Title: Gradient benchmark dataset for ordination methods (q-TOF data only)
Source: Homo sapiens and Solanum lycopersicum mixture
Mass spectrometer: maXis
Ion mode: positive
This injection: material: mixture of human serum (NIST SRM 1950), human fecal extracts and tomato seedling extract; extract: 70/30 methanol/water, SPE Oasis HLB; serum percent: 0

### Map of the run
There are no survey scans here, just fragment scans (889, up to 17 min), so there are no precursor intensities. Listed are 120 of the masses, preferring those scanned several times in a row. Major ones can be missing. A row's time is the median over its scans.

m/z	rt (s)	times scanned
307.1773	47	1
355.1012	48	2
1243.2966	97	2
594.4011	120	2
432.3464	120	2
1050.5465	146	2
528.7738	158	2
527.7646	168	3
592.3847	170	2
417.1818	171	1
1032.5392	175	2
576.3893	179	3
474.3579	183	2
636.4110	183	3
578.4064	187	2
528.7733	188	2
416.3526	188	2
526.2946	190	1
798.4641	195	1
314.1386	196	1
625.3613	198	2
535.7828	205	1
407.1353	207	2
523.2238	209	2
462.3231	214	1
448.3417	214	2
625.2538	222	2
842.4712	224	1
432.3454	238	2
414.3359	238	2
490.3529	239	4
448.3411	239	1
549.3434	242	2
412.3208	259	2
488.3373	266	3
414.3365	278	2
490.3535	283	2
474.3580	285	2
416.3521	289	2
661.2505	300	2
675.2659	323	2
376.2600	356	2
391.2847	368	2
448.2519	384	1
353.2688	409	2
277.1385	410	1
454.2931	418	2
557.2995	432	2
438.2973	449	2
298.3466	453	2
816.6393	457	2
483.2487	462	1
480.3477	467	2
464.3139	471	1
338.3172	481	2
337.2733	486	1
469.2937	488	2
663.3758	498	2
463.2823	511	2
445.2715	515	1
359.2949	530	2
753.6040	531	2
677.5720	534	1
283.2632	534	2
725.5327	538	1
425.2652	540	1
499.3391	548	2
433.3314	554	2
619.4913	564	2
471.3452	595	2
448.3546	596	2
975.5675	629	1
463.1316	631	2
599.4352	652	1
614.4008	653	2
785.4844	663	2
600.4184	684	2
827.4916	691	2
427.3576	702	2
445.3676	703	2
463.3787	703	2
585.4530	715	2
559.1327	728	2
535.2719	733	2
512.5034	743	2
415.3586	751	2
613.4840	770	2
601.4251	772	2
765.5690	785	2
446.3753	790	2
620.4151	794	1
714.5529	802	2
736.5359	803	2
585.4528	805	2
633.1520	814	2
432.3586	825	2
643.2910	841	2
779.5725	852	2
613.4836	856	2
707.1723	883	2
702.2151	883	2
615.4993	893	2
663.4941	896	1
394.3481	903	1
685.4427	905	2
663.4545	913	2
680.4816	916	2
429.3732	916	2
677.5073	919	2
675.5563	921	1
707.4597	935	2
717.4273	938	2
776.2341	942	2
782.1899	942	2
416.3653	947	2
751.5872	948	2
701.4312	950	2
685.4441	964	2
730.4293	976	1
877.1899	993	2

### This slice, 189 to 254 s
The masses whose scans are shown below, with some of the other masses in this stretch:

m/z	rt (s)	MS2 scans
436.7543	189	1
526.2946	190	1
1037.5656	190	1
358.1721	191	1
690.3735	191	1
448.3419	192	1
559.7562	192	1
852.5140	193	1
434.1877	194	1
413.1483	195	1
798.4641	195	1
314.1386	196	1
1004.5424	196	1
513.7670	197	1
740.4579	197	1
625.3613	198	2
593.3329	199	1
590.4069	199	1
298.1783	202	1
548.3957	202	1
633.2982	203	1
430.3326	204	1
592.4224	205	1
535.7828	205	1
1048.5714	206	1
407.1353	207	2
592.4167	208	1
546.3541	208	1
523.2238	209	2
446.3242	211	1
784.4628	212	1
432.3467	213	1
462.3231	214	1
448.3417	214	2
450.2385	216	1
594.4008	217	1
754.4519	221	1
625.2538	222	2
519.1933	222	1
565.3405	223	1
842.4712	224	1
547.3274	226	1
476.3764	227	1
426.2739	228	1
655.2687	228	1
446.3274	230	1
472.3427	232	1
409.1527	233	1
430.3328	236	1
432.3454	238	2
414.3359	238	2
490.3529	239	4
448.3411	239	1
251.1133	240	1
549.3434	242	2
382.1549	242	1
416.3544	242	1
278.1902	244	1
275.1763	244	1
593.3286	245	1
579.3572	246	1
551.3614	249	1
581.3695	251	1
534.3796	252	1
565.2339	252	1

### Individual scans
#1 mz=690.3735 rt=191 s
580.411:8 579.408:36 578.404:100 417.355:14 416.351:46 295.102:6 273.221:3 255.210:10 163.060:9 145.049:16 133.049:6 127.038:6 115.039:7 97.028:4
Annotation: Low-mass fragments fit 127.038 C6H7O3+, 115.039 C5H7O3+.

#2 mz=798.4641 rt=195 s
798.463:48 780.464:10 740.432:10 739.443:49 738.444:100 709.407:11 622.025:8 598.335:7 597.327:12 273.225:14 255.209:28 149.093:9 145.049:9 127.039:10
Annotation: Low-mass fragments fit 145.049 C6H9O4+, 127.039 C6H7O3+.

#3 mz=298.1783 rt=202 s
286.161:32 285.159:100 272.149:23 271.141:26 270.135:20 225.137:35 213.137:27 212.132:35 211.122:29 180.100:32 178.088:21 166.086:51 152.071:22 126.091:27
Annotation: Low-mass fragments fit 126.091 C7H12NO+.

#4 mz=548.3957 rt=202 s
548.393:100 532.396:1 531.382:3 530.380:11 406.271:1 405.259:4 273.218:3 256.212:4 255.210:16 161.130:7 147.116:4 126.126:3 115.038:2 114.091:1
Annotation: Tentative composition C32H54NO6+. This scan alone may not settle the call.

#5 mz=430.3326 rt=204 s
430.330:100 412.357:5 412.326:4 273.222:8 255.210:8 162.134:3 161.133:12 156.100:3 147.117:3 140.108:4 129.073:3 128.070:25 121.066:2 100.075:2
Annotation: Tentative composition C27H44NO3+. This scan alone may not settle the call. Estimated probability 0.89.
Peaks:
100.075 C5H10NO+
128.070 C6H10NO2+
140.108 C8H14NO+
147.117 C11H15+
156.100 C8H14NO2+
161.133 C12H17+
255.210 C19H27+ loss of C8H17NO3
273.222 C19H29O+ loss of C8H15NO2
430.330 C27H44NO3+ (precursor)

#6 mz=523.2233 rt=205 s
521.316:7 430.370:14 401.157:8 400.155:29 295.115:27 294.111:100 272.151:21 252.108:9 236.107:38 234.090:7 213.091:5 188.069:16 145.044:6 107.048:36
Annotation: Tentative composition C32H31N2O5+. Estimated probability 0.69.
Peaks:
107.048 C7H7O+
188.069 C11H10NO2+
213.091 C14H13O2+
234.090 C16H12NO+
236.107 C16H14NO+
272.151 C16H20N2O2+•
294.111 C18H16NO3+
400.155 C28H20N2O+•

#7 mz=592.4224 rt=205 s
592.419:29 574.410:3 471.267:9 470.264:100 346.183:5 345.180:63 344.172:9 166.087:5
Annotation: Tentative composition C34H58NO7+. This scan alone may not settle the call. Much of the strong signal is not assigned to this ion.

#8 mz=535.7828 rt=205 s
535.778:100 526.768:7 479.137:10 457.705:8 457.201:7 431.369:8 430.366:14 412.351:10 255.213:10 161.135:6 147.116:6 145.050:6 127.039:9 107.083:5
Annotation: Low-mass fragments fit 147.116 C11H15+, 127.039 C6H7O3+.

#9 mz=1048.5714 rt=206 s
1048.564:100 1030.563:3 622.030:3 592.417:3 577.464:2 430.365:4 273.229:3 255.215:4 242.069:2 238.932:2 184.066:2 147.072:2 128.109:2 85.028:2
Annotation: Tentative composition C51H86NO21+. This scan alone may not settle the call.

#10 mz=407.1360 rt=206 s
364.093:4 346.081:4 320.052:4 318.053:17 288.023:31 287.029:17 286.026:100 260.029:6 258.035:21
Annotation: Amlodipine metabolite M9, CCOC(=O)c1c(COCCN)nc(C)c(C(=O)OC)c1-c1ccccc1Cl; C20H23ClN2O5, [M+H]+. No standard was run. Much of the strong signal is not assigned to this ion.

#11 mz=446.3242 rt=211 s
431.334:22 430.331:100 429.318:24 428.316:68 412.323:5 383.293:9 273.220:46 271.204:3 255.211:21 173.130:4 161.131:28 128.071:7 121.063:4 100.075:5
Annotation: Composition C27H44NO4+; not identified further. Estimated probability 1.00. Likely class: Steroids and steroid derivatives.
Peaks:
100.075 C5H10NO+
128.071 C6H10NO2+
161.131 C12H17+
255.211 C19H27+ loss of C8H17NO4
273.220 C19H29O+ loss of C8H15NO3
383.293 C26H39O2+ loss of CH5NO2
428.316 C27H42NO3+ loss of H2O

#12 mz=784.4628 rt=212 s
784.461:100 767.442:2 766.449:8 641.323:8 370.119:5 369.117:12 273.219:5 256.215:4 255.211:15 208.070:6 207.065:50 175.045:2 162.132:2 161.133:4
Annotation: Likely formula C44H65NO11 ([M+H]+, ion C44H66NO11+). Estimated probability 0.89. Likely class: Steroids and steroid derivatives.
Candidates for C44H65NO11 [M+H]+, with the chance of each:
COc1cc(C=CC(=O)OCC2OC(OC3CCC4(C)C(CCC5C4CCC4(C)C5CC5OC6(CCC(C)CN6)C(C)C54)C3)C(O)C(O)C2O)cc(OC)c1O (in silico) 0.14
COc1cc(C=CC(=O)OC2C(OC3CCC4(C)C(CCC5C4CCC4(C)C5CC5OC6(CCC(C)CN6)C(C)C54)C3)OC(CO)C(O)C2O)cc(OC)c1O (in silico) 0.05
other 0.81
Peaks:
161.133 C12H17+
207.065 C11H11O4+
255.211 C19H27+
369.117 C17H21O9+
766.449 C44H64NO10+ loss of H2O
784.461 C44H66NO11+ (precursor)

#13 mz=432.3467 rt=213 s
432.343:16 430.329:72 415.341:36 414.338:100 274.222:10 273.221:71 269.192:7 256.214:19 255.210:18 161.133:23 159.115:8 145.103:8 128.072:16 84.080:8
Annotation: Composition C27H46NO3+; not identified further. This scan alone may not settle the call.

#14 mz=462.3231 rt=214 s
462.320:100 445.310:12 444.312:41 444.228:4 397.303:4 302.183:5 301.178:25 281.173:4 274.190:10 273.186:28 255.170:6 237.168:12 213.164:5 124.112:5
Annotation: Tentative composition C27H44NO5+. This scan alone may not settle the call.

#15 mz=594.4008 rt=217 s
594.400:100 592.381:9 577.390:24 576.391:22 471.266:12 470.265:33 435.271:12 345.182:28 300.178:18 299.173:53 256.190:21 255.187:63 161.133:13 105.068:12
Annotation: Tentative composition C33H56NO8+. This scan alone may not settle the call.

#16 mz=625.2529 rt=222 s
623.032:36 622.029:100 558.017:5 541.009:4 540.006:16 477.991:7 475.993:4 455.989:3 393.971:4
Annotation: Tentative composition C36H37N2O8+. Much of the strong signal is not assigned to this ion.

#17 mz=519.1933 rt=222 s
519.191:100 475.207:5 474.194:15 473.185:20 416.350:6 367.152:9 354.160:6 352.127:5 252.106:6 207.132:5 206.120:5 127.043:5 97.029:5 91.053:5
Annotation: Neutral losses: CH2O2 to 473.185. Low-mass fragments fit 97.029 C5H5O2+, 91.053 C7H7+.

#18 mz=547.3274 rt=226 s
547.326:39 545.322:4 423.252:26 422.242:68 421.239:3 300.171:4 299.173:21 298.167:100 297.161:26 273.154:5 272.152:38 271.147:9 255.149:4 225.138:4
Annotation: Tentative composition C32H43N4O4+. This scan alone may not settle the call. Estimated probability 0.74.
Peaks:
225.138 C15H17N2+
271.147 C21H19+
298.167 C18H22N2O2+•
299.173 C18H23N2O2+
422.242 C25H32N3O3+ loss of C7H11NO
423.252 C27H35O4+ loss of C5H8N4

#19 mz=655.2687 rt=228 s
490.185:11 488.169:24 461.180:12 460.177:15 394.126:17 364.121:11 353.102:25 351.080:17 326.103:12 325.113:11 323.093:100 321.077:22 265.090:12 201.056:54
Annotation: Tentative composition C37H39N2O9+. This scan alone may not settle the call. Estimated probability 0.57.
Peaks:
323.093 C22H13NO2+•
326.103 C18H16NO5+
353.102 C20H17O6+
364.121 C24H16N2O2+•
394.126 C22H20NO6+
460.177 C30H24N2O3+•
461.180 C24H29O9+ loss of C13H10N2
488.169 C28H26NO7+ loss of C9H13NO2
490.185 C28H28NO7+ loss of C9H11NO2

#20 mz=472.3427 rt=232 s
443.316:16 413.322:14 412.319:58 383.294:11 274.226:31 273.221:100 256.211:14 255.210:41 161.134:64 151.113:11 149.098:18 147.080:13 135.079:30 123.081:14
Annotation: Composition C29H46NO4+; not identified further. This scan alone may not settle the call. Estimated probability 0.97.
Peaks:
123.081 C8H11O+
135.079 C9H11O+
147.080 C10H11O+
255.210 C19H27+
273.221 C19H29O+ loss of C10H17NO3
383.294 C26H39O2+ loss of C3H7NO2
412.319 C27H42NO2+ loss of C2H4O2
443.316 C28H43O4+ loss of CH3N

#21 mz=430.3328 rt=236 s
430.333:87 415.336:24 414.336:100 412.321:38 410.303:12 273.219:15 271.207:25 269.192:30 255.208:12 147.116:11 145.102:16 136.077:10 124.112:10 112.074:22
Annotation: Neutral losses: H2O to 412.321. Formula candidates: C27H44NO3+, score 0.86. If C27H44NO3+: peaks explained: 412.321 C27H42NO2+, 147.116 C11H15+, 124.112 C8H14N+.

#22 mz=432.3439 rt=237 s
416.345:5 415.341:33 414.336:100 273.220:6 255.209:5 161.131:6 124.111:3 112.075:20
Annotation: Low-mass fragments fit 161.131 C12H17+, 112.075 C6H10NO+.

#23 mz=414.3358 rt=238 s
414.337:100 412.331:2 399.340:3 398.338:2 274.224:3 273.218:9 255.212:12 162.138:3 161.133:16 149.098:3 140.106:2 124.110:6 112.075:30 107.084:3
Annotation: Likely formula C27H43NO2 ([M+H]+, ion C27H44NO2+). This scan alone may not settle the call. Estimated probability 0.72.
Candidates for C27H43NO2 [M+H]+, with the chance of each:
CC(C)CCCC(C)C1CCC2C3CC(=O)C4=CC(=NO)CCC4(C)C3CCC12C 0.19
CC(CC1CCN(C)C1=O)C1CCC2C3CC=C4CC(O)CCC4(C)C3CCC12C 0.08
CC(C)CCCC(C)C1CCC2C3CC(=O)C4=CNC(=O)CCC4(C)C3CCC12C 0.07
CC(CN1CCC(=O)CC1)C1CCC2C3CC=C4CC(O)CCC4(C)C3CCC12C 0.05
other 0.61
Peaks:
107.084 C8H11+
112.075 C6H10NO+
140.106 C8H14NO+
161.133 C12H17+

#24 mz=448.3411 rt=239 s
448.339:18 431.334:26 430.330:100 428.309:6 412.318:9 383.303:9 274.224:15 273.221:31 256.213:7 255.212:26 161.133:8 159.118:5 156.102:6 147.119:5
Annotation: Tentative composition C27H46NO4+. Estimated probability 0.86. Likely class: Steroids and steroid derivatives. This scan alone may not settle the call.
Peaks:
156.102 C8H14NO2+
273.221 C19H29O+ loss of C8H17NO3
412.318 C27H42NO2+ loss of 2 H2O
430.330 C27H44NO3+ loss of H2O
448.339 C27H46NO4+ (precursor)

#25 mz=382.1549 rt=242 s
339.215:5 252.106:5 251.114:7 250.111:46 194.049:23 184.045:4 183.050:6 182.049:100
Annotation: [M+H]+ of C16H23N5O4S, probably CSc1nc(NCC=C(C)C)c2ncn(C3OC(CO)C(O)C3O)c2n1. Estimated probability 0.73. Likely class: Purine nucleosides.
Candidates for C16H23N5O4S [M+H]+, with the chance of each:
CSc1nc(NCC=C(C)C)c2ncn(C3OC(CO)C(O)C3O)c2n1 0.73
other 0.27
Peaks:
182.049 C6H8N5S+
194.049 C7H8N5S+ loss of C9H16O4
250.111 C11H16N5S+ (piece *n1cnc2c(NCC=C(C)C)nc(SC)nc21)

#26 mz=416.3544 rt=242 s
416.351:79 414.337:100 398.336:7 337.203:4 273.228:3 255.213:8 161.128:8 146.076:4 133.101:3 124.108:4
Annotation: Composition C27H46NO2+; not identified further. This scan alone may not settle the call.

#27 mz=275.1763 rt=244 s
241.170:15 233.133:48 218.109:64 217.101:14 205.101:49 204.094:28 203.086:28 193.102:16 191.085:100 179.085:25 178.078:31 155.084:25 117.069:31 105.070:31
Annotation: Low-mass fragments fit 117.069 C9H9+, 105.070 C8H9+.

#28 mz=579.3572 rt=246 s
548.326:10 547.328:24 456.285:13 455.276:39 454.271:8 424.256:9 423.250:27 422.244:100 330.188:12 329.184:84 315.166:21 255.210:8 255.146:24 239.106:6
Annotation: Likely formula C33H46N4O5 ([M+H]+, ion C33H47N4O5+). Estimated probability 0.71.
Peaks:
239.106 C16H15O2+
255.146 C13H21NO4+•
255.210 C19H27+
315.166 C13H23N4O5+
329.184 C19H25N2O3+
422.244 C25H32N3O3+ loss of C8H15NO2
454.271 C31H36NO2+
456.285 C26H38N3O4+ loss of C7H9NO
547.328 C32H43N4O4+ loss of CH4O

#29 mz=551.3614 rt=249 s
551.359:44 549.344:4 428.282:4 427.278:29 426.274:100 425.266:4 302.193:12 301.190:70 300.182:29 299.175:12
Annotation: Tentative composition C32H47N4O4+. Estimated probability 0.50.
Peaks:
299.175 C18H23N2O2+
300.182 C18H24N2O2+•
301.190 C18H25N2O2+
426.274 C25H36N3O3+ loss of C7H11NO
551.359 C32H47N4O4+ (precursor)

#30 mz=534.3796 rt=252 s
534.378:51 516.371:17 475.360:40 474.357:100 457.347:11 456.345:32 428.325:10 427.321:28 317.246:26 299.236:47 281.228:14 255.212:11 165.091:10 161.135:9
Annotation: Likely formula C31H51NO6 ([M+H]+, ion C31H52NO6+). Estimated probability 0.73.
Peaks:
165.091 C10H13O2+
299.236 C21H31O+
317.246 C21H33O2+
427.321 C28H43O3+ loss of C3H9NO3
456.345 C29H46NO3+ loss of C2H6O3
474.357 C29H48NO4+ loss of C2H4O2
534.378 C31H52NO6+ (precursor)

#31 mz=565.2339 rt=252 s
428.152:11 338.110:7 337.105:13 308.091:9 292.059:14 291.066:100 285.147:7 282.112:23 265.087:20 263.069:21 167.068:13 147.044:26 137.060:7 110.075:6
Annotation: Tentatively O=C(C=Cc1ccc2c(c1)C(C(=O)NCCc1ccc(O)cc1)C(c1ccc(O)cc1)O2)NCCc1ccc(O)cc1 or a related isomer (C34H32N2O6, [M+H]+). Estimated probability 0.51.
Candidates for C34H32N2O6 [M+H]+, with the chance of each:
O=C(C=Cc1ccc2c(c1)C(C(=O)NCCc1ccc(O)cc1)C(c1ccc(O)cc1)O2)NCCc1ccc(O)cc1 0.38
other 0.62
Peaks:
137.060 C8H9O2+
147.044 C9H7O2+
263.069 C17H11O3+
265.087 C20H11N+•
282.112 C17H16NO3+
285.147 C18H21O3+
291.066 C18H11O4+
292.059 C17H10NO4+
308.091 C18H14NO4+
337.105 C20H17O5+
428.152 C29H20N2O2+•

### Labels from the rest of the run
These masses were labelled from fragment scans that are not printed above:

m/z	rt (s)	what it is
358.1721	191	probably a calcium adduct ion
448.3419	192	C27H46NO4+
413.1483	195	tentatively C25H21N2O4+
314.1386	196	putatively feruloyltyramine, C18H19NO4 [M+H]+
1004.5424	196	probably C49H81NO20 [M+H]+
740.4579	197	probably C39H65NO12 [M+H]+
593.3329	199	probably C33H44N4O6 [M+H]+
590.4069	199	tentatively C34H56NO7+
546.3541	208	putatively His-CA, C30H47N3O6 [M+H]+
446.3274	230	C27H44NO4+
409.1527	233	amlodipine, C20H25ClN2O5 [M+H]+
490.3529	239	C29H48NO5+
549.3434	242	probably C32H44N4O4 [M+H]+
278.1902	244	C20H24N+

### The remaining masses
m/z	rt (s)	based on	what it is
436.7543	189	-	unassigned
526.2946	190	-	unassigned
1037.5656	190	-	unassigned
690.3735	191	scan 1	unassigned
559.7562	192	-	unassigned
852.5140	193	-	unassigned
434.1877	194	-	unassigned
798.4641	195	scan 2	unassigned
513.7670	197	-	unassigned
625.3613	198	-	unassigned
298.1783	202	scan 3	unassigned
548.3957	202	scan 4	tentatively C32H54NO6+
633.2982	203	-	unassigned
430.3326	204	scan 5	tentatively C27H44NO3+
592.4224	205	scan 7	tentatively C34H58NO7+ (the spectrum may be mixed)
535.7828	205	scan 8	unassigned
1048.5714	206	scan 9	tentatively C51H86NO21+
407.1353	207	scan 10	likely Amlodipine metabolite M9, C20H23ClN2O5 [M+H]+ (the spectrum may be mixed)
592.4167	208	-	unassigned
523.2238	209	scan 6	tentatively C32H31N2O5+
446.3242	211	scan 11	C27H44NO4+
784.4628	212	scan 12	probably C44H65NO11 [M+H]+
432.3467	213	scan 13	probably C27H46NO3+
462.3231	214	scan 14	tentatively C27H44NO5+
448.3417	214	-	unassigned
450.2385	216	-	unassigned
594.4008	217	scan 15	tentatively C33H56NO8+
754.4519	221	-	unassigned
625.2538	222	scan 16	tentatively C36H37N2O8+ (the spectrum may be mixed)
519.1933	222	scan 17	unassigned
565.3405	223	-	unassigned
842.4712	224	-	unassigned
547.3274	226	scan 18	tentatively C32H43N4O4+
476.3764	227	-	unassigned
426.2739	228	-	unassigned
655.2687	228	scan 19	tentatively C37H39N2O9+
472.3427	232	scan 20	probably C29H46NO4+
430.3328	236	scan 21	unassigned
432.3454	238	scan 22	unassigned
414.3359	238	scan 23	probably C27H43NO2 [M+H]+
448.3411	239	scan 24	tentatively C27H46NO4+
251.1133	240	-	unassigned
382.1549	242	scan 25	likely CSc1nc(NCC=C(C)C)c2ncn(C3OC(CO)C(O)C3O)c2n1, C16H23N5O4S [M+H]+
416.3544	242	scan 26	probably C27H46NO2+
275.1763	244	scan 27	unassigned
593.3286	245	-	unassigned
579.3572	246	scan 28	probably C33H46N4O5 [M+H]+
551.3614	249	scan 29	tentatively C32H47N4O4+
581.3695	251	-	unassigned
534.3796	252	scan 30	probably C31H51NO6 [M+H]+
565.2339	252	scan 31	tentatively O=C(C=Cc1ccc2c(c1)C(C(=O)NCCc1ccc(O)cc1)C(c1ccc(O)cc1)O2)NCCc1ccc(O)cc1 or an isomer, C34H32N2O6 [M+H]+